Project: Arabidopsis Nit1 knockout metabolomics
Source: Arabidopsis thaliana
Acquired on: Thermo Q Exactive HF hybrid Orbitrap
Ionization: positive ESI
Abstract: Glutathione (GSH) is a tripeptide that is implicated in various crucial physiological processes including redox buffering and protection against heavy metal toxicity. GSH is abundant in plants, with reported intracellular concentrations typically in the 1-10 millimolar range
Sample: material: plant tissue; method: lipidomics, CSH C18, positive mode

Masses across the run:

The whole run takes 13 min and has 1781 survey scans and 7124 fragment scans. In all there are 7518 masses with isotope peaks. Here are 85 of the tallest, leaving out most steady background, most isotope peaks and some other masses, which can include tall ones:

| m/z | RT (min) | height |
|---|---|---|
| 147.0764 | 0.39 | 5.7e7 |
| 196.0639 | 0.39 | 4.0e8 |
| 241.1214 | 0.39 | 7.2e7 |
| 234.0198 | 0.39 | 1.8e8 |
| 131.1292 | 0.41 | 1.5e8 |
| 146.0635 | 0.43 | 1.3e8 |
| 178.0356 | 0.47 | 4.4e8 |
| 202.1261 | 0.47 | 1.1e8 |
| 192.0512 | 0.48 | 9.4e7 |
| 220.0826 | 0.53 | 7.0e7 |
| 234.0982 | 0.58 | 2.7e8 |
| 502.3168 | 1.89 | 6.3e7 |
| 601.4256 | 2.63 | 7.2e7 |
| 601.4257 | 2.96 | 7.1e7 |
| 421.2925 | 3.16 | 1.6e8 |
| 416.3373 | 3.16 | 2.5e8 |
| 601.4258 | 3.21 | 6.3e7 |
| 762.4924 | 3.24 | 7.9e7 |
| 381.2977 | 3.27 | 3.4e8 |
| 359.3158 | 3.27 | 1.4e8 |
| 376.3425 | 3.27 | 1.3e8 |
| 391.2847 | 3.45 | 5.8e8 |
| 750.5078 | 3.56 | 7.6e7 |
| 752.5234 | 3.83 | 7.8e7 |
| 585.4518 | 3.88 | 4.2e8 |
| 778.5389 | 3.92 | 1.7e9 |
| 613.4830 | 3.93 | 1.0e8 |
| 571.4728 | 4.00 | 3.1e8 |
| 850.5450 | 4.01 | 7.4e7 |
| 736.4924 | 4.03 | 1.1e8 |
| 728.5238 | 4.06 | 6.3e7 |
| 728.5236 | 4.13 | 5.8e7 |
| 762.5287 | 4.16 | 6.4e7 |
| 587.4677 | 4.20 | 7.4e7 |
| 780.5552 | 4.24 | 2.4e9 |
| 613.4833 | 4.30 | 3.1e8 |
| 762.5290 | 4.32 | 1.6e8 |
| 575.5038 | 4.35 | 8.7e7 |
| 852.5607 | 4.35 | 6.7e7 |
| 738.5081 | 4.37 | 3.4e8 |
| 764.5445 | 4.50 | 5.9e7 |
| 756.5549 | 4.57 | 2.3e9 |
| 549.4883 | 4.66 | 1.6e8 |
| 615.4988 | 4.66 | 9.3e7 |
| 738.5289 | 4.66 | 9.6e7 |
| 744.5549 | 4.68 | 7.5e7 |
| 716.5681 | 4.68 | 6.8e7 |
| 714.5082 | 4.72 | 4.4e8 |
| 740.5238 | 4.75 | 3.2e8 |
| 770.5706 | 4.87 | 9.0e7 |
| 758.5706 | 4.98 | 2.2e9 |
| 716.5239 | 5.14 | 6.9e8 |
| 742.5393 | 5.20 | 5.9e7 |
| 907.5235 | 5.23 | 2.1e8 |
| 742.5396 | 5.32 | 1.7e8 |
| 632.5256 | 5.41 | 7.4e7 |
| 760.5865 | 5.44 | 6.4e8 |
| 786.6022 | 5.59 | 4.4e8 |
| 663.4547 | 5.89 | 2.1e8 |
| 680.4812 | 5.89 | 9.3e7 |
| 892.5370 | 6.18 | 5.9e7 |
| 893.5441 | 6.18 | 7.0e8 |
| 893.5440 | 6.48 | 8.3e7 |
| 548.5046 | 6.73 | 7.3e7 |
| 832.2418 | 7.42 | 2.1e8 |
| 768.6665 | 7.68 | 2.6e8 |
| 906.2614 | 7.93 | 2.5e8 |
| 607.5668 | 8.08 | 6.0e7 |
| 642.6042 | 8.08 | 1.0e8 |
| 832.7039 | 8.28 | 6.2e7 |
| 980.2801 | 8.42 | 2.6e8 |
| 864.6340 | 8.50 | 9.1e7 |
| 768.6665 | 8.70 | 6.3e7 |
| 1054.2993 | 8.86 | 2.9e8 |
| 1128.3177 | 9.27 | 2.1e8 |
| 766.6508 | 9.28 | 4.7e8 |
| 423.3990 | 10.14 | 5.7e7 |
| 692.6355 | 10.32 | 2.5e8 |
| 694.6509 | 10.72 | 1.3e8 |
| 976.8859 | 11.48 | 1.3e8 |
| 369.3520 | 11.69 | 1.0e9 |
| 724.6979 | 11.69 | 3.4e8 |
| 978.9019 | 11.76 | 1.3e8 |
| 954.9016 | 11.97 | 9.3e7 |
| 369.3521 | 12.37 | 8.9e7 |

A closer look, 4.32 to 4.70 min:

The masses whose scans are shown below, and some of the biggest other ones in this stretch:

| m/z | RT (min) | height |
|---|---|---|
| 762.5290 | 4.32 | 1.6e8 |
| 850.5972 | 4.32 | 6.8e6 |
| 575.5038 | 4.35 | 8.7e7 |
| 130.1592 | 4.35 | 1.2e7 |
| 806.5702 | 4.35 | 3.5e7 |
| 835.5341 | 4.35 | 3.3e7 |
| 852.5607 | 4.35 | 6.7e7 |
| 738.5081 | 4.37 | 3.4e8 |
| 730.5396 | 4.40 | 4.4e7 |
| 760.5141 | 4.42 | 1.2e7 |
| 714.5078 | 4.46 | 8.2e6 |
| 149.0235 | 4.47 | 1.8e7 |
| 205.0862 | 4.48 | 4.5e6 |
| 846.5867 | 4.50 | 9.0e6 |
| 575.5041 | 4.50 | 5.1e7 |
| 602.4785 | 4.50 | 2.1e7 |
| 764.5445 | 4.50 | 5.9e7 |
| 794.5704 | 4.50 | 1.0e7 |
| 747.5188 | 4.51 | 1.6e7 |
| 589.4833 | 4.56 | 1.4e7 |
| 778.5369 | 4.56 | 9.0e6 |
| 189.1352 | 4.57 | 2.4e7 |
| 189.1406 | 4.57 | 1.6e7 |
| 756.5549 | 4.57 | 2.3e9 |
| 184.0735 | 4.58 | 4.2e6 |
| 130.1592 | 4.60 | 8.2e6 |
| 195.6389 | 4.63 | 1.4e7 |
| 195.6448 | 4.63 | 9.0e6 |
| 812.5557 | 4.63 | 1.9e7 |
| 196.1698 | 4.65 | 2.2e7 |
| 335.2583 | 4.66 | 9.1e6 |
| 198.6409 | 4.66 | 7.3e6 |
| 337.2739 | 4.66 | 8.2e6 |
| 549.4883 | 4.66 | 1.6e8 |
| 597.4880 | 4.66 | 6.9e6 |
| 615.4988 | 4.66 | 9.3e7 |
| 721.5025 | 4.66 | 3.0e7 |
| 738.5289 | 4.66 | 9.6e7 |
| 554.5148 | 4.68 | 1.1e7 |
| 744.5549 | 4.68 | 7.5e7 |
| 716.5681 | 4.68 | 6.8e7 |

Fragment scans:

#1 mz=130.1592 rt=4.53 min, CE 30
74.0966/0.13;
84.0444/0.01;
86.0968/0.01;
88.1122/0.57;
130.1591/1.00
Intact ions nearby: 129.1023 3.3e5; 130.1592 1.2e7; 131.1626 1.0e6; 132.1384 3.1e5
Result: The ion is C8H20N+. Confidence 1.00. Class: Organonitrogen compounds.
Peak assignments:
m/z 74.0966 C4H12N+ (loss of C4H8)
m/z 88.1122 C5H14N+ (loss of C3H6)
m/z 130.1591 precursor

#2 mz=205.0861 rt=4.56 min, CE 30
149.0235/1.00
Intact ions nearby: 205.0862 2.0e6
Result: The ion is C12H13O3+. Confidence 1.00.
Structure candidates for C12H14O4 [M+H-H2O]+, most likely first:
Monobutyl phthalate, CCCCOC(=O)c1ccccc1C(=O)O: 0.10
something else: 0.90
Peak assignments:
m/z 149.0235 C8H5O3+ (loss of C4H8)

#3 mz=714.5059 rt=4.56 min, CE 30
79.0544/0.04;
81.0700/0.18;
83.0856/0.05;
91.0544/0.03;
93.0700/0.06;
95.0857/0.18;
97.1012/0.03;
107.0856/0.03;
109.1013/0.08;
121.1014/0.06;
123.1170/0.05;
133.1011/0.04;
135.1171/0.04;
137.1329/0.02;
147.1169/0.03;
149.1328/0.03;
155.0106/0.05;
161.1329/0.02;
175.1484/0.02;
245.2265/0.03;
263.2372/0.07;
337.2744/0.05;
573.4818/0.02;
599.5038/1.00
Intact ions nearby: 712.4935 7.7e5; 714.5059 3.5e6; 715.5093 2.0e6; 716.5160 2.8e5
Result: The ion is C39H73NO8P+. Confidence 0.96. Class: Glycerophospholipids.
Peak assignments:
m/z 81.0700 C6H9+
m/z 83.0856 C6H11+
m/z 93.0700 C7H9+
m/z 95.0857 C7H11+
m/z 109.1013 C8H13+
m/z 123.1170 C9H15+
m/z 135.1171 C10H15+
m/z 155.0106 C3H8O5P+
m/z 263.2372 C18H31O+
m/z 337.2744 C21H37O3+

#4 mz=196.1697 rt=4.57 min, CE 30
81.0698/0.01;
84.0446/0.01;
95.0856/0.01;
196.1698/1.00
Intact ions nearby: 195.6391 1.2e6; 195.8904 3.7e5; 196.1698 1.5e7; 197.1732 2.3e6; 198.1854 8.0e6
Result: The ion is C12H22NO+. Confidence 1.00.
Peak assignments:
m/z 81.0698 C6H9+
m/z 84.0446 C4H6NO+
m/z 95.0856 C7H11+
m/z 196.1698 precursor

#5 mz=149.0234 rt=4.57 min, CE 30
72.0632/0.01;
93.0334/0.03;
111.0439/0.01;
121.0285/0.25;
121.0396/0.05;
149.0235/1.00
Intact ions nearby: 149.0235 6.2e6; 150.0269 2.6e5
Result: The ion is C8H5O3+. Confidence 1.00.
Peak assignments:
m/z 93.0334 C6H5O+ (loss of C2O2)
m/z 121.0285 C7H5O2+ (loss of CO)
m/z 149.0235 precursor

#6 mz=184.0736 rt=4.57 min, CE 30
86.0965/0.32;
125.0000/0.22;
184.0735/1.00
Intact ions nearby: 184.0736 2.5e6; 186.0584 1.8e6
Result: The ion is C5H15NO4P+. Confidence 0.99.
Peak assignments:
m/z 86.0965 C5H12N+ (loss of H3PO4)
m/z 125.0000 C2H6O4P+ (loss of C3H9N)
m/z 184.0735 precursor

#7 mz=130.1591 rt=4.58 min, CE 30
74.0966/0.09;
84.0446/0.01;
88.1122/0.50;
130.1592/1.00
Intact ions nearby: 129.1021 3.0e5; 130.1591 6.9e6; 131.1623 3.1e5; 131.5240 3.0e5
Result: The ion is C8H20N+. Confidence 1.00.
Peak assignments:
m/z 74.0966 C4H12N+ (loss of C4H8)
m/z 88.1122 C5H14N+ (loss of C3H6)
m/z 130.1592 precursor

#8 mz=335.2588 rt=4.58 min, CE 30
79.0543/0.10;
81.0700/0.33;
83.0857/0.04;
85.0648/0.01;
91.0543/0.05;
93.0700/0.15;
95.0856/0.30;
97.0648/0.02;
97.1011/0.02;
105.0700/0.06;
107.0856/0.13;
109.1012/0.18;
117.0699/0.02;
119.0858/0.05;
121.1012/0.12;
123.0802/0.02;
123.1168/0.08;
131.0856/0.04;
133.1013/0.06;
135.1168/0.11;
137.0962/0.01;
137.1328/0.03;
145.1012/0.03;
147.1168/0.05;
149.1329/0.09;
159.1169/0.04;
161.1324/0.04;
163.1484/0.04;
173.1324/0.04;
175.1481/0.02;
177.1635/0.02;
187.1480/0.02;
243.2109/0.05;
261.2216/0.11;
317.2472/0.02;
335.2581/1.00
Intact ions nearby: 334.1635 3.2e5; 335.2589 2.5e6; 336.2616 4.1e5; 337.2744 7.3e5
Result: The ion is C21H35O3+. May be an in-source fragment. Confidence 1.00.
Peak assignments:
m/z 79.0543 C6H7+
m/z 81.0700 C6H9+
m/z 83.0857 C6H11+
m/z 85.0648 C5H9O+
m/z 91.0543 C7H7+
m/z 93.0700 C7H9+
m/z 95.0856 C7H11+
m/z 97.0648 C6H9O+
m/z 97.1011 C7H13+
m/z 105.0700 C8H9+
m/z 107.0856 C8H11+
m/z 109.1012 C8H13+
m/z 117.0699 C9H9+
m/z 119.0858 C9H11+
m/z 123.0802 C8H11O+
m/z 123.1168 C9H15+
m/z 131.0856 C10H11+
m/z 133.1013 C10H13+
m/z 135.1168 C10H15+
m/z 137.0962 C9H13O+
m/z 137.1328 C10H17+
m/z 145.1012 C11H13+
m/z 147.1168 C11H15+
m/z 149.1329 C11H17+
m/z 159.1169 C12H15+
m/z 161.1324 C12H17+
m/z 163.1484 C12H19+
m/z 173.1324 C13H17+
m/z 175.1481 C13H19+
m/z 177.1635 C13H21+
m/z 187.1480 C14H19+
m/z 243.2109 C18H27+ (loss of C3H8O3)
m/z 261.2216 C18H29O+ (loss of C3H6O2)
m/z 317.2472 C21H33O2+ (loss of H2O)
m/z 335.2581 precursor

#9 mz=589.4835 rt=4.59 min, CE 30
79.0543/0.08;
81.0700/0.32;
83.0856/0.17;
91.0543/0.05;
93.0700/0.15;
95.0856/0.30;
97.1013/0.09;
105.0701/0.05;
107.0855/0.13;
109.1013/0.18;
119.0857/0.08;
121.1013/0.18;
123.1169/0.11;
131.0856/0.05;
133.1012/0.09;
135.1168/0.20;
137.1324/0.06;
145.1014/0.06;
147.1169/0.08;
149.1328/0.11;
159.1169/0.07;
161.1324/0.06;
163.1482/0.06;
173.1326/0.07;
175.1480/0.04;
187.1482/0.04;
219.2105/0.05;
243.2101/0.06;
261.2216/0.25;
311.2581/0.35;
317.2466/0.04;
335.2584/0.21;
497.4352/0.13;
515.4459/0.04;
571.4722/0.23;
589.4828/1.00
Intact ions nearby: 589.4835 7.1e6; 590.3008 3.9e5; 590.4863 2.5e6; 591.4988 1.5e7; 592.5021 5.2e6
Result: The ion is C37H65O5+. Confidence 0.95. Class: Glycerolipids.
Peak assignments:
m/z 79.0543 C6H7+
m/z 81.0700 C6H9+
m/z 83.0856 C6H11+
m/z 91.0543 C7H7+
m/z 93.0700 C7H9+
m/z 95.0856 C7H11+
m/z 97.1013 C7H13+
m/z 105.0701 C8H9+
m/z 107.0855 C8H11+
m/z 109.1013 C8H13+
m/z 119.0857 C9H11+
m/z 123.1169 C9H15+
m/z 131.0856 C10H11+
m/z 133.1012 C10H13+
m/z 135.1168 C10H15+
m/z 137.1324 C10H17+
m/z 145.1014 C11H13+
m/z 147.1169 C11H15+
m/z 149.1328 C11H17+
m/z 159.1169 C12H15+
m/z 161.1324 C12H17+
m/z 163.1482 C12H19+
m/z 173.1326 C13H17+
m/z 175.1480 C13H19+
m/z 187.1482 C14H19+
m/z 219.2105 C16H27+
m/z 243.2101 C18H27+
m/z 261.2216 C18H29O+
m/z 311.2581 C19H35O3+
m/z 335.2584 C21H35O3+
m/z 497.4352 C34H57O2+ (loss of C3H8O3)
m/z 515.4459 C34H59O3+ (loss of C3H6O2)
m/z 571.4722 C37H63O4+ (loss of H2O)
m/z 589.4828 precursor

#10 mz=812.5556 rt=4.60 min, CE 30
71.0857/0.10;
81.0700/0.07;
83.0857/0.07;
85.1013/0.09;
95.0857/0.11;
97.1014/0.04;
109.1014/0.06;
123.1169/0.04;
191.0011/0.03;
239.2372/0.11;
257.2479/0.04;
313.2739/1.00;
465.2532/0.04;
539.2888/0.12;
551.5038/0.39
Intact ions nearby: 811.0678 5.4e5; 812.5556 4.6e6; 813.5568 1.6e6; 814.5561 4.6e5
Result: [M+NH4]+ of SQDG 16:0_16:0, C41H78O12S (rule-based lipid annotation). The spectrum gives chain length, not branching or attachment site.
Peak assignments:
m/z 71.0857 C5H11+
m/z 81.0700 C6H9+
m/z 83.0857 C6H11+
m/z 85.1013 C6H13+
m/z 95.0857 C7H11+
m/z 109.1014 C8H13+
m/z 239.2372 C16H31O+
m/z 257.2479 C16H33O2+
m/z 313.2739 C19H37O3+
m/z 539.2888 C25H47O10S+
m/z 551.5038 C35H67O4+

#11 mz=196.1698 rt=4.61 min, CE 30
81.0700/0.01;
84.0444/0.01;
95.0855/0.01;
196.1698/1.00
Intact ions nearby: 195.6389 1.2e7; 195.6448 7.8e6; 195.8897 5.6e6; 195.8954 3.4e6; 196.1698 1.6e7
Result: The ion is C12H22NO+. Confidence 1.00.
Peak assignments:
m/z 81.0700 C6H9+
m/z 84.0444 C4H6NO+
m/z 95.0855 C7H11+
m/z 196.1698 precursor

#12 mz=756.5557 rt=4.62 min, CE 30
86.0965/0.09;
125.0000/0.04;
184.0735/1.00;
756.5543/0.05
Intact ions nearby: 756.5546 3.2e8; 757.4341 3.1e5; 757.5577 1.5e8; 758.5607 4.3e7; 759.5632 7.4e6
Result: Ion C42H79NO8P+, likely [M+H]+ of C42H78NO8P; structure open. Confidence 0.97.
Peak assignments:
m/z 86.0965 C5H12N+
m/z 125.0000 C2H6O4P+
m/z 184.0735 C5H15NO4P+
m/z 756.5543 precursor

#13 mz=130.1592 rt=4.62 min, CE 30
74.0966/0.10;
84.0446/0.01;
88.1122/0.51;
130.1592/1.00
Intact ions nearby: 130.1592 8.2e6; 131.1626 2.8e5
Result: The ion is C8H20N+. Confidence 1.00. Class: Organonitrogen compounds.
Peak assignments:
m/z 74.0966 C4H12N+ (loss of C4H8)
m/z 88.1122 C5H14N+ (loss of C3H6)
m/z 130.1592 precursor

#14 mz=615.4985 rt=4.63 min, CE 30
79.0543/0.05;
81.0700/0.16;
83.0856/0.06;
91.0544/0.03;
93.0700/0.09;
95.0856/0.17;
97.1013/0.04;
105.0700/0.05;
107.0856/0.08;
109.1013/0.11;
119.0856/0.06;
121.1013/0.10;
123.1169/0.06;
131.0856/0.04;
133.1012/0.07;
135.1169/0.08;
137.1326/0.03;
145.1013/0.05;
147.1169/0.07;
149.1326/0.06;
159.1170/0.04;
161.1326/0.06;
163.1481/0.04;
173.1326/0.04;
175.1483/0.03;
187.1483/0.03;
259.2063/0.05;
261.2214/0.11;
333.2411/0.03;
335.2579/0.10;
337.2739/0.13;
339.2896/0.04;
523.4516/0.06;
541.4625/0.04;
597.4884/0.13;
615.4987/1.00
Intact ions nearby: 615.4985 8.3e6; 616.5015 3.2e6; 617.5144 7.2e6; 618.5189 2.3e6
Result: The ion is C39H67O5+. Confidence 0.99. Class: Glycerolipids.
Peak assignments:
m/z 79.0543 C6H7+
m/z 81.0700 C6H9+
m/z 83.0856 C6H11+
m/z 91.0544 C7H7+
m/z 93.0700 C7H9+
m/z 95.0856 C7H11+
m/z 97.1013 C7H13+
m/z 105.0700 C8H9+
m/z 107.0856 C8H11+
m/z 109.1013 C8H13+
m/z 119.0856 C9H11+
m/z 123.1169 C9H15+
m/z 131.0856 C10H11+
m/z 133.1012 C10H13+
m/z 135.1169 C10H15+
m/z 137.1326 C10H17+
m/z 145.1013 C11H13+
m/z 147.1169 C11H15+
m/z 149.1326 C11H17+
m/z 159.1170 C12H15+
m/z 161.1326 C12H17+
m/z 163.1481 C12H19+
m/z 173.1326 C13H17+
m/z 175.1483 C13H19+
m/z 187.1483 C14H19+
m/z 259.2063 C18H27O+
m/z 261.2214 C18H29O+
m/z 335.2579 C21H35O3+
m/z 337.2739 C21H37O3+
m/z 339.2896 C21H39O3+
m/z 523.4516 C36H59O2+ (loss of C3H8O3)
m/z 541.4625 C36H61O3+ (loss of C3H6O2)
m/z 597.4884 C39H65O4+ (loss of H2O)
m/z 615.4987 precursor

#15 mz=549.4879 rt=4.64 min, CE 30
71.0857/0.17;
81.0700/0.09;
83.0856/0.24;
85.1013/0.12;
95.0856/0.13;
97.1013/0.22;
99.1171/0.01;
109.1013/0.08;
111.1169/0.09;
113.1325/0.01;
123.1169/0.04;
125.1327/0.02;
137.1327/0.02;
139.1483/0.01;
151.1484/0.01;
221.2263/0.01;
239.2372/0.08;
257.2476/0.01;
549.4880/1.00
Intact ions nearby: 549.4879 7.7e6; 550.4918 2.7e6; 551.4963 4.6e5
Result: The ion is C35H65O4+. Confidence 0.99.
Peak assignments:
m/z 71.0857 C5H11+
m/z 81.0700 C6H9+
m/z 83.0856 C6H11+
m/z 85.1013 C6H13+
m/z 95.0856 C7H11+
m/z 97.1013 C7H13+
m/z 99.1171 C7H15+
m/z 109.1013 C8H13+
m/z 111.1169 C8H15+
m/z 123.1169 C9H15+
m/z 125.1327 C9H17+
m/z 137.1327 C10H17+
m/z 239.2372 C16H31O+
m/z 549.4880 precursor

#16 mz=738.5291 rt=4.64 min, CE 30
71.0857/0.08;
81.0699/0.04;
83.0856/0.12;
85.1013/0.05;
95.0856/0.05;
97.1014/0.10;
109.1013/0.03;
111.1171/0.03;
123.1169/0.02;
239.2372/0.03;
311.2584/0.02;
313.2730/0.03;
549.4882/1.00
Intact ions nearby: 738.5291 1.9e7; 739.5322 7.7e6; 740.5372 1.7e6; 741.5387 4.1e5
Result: phosphatidylglycerol (or its isomer BMP); PG 32:1; C38H73O10P; [M+NH4]+. Sum composition; the individual chains are not resolved.
Peak assignments:
m/z 71.0857 C5H11+
m/z 83.0856 C6H11+
m/z 85.1013 C6H13+
m/z 95.0856 C7H11+
m/z 97.1014 C7H13+
m/z 549.4882 C35H65O4+

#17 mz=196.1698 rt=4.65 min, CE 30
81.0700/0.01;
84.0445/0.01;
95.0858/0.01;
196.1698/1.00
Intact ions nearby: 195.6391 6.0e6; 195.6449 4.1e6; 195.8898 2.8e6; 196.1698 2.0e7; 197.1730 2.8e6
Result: The ion is C12H22NO+. Confidence 1.00.
Peak assignments:
m/z 81.0700 C6H9+
m/z 84.0445 C4H6NO+
m/z 95.0858 C7H11+
m/z 196.1698 precursor

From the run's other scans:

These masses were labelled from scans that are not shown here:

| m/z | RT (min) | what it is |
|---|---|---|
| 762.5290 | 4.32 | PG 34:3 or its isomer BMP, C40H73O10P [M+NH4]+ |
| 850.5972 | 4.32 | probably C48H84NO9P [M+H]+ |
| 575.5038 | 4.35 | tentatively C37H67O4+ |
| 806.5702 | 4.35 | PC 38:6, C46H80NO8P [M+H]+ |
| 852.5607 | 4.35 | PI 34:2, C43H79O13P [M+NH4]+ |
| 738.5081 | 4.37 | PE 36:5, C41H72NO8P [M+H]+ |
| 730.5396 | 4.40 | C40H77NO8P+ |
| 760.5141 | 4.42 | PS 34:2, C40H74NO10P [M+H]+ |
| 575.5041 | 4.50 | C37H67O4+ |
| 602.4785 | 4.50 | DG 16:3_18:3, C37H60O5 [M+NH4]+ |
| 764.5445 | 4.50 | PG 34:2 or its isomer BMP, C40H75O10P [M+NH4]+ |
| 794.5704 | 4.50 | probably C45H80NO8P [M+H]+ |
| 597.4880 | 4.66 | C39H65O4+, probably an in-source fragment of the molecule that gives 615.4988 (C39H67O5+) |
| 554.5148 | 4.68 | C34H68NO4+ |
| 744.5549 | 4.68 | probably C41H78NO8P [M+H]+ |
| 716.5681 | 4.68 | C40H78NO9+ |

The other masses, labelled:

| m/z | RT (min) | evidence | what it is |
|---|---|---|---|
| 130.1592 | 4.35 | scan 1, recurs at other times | C8H20N+ (perhaps background, or a peak's tail) |
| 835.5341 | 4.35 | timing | probably [M+H]+ of the molecule that gives 852.5607 (PI 34:2) |
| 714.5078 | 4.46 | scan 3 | C39H73NO8P+ |
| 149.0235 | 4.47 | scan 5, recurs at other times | C8H5O3+ (perhaps background, or a peak's tail) |
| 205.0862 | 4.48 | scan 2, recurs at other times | C12H13O3+ (perhaps background, or a peak's tail) |
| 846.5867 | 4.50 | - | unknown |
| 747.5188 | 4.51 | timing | probably [M+H]+ of the molecule that gives 764.5445 (PG 34:2 or its isomer BMP) |
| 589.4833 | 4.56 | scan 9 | C37H65O5+ |
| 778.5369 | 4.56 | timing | probably [M+Na]+ of the molecule that gives 756.5549 (C42H78NO8P) |
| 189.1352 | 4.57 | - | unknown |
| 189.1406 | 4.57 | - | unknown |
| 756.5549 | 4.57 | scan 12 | probably C42H78NO8P [M+H]+ |
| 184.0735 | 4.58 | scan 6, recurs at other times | C5H15NO4P+ (perhaps background, or a peak's tail) |
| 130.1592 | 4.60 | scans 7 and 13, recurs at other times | C8H20N+ (perhaps background, or a peak's tail) |
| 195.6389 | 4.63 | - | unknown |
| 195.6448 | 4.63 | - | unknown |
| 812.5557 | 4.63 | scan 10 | SQDG 16:0_16:0, C41H78O12S [M+NH4]+ |
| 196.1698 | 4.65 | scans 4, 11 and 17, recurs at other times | C12H22NO+ (perhaps background, or a peak's tail) |
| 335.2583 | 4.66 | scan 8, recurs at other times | C21H35O3+ (perhaps background, or a peak's tail) |
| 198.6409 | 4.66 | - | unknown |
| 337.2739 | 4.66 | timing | probably an in-source fragment of the molecule that gives 615.4988 (C39H67O5+) |
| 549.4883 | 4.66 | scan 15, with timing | C35H65O4+, probably an in-source fragment of the molecule that gives 738.5289 (PG 32:1 or its isomer BMP) |
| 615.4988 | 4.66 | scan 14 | C39H67O5+ |
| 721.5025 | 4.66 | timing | probably [M+H]+ of the molecule that gives 738.5289 (PG 32:1 or its isomer BMP) |
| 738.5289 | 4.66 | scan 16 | PG 32:1 or its isomer BMP, C38H73O10P [M+NH4]+ |

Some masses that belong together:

- At 4.35 min, 2 masses probably come from one molecule, PI 34:2 (C43H79O13P): 852.5607 [M+NH4]+ and 835.5341 [M+H]+.
- At 4.50 min, 2 masses probably come from one molecule, PG 34:2 or its isomer BMP (C40H75O10P): 764.5445 [M+NH4]+ and 747.5188 [M+H]+.
- At 4.57 min, 2 masses probably come from one molecule, C42H78NO8P: 756.5549 [M+H]+ and 778.5369 [M+Na]+.
- At 4.66 min, 3 masses probably come from one molecule, PG 32:1 or its isomer BMP (C38H73O10P): 738.5289 [M+NH4]+, 721.5025 [M+H]+ and 549.4883 fragment.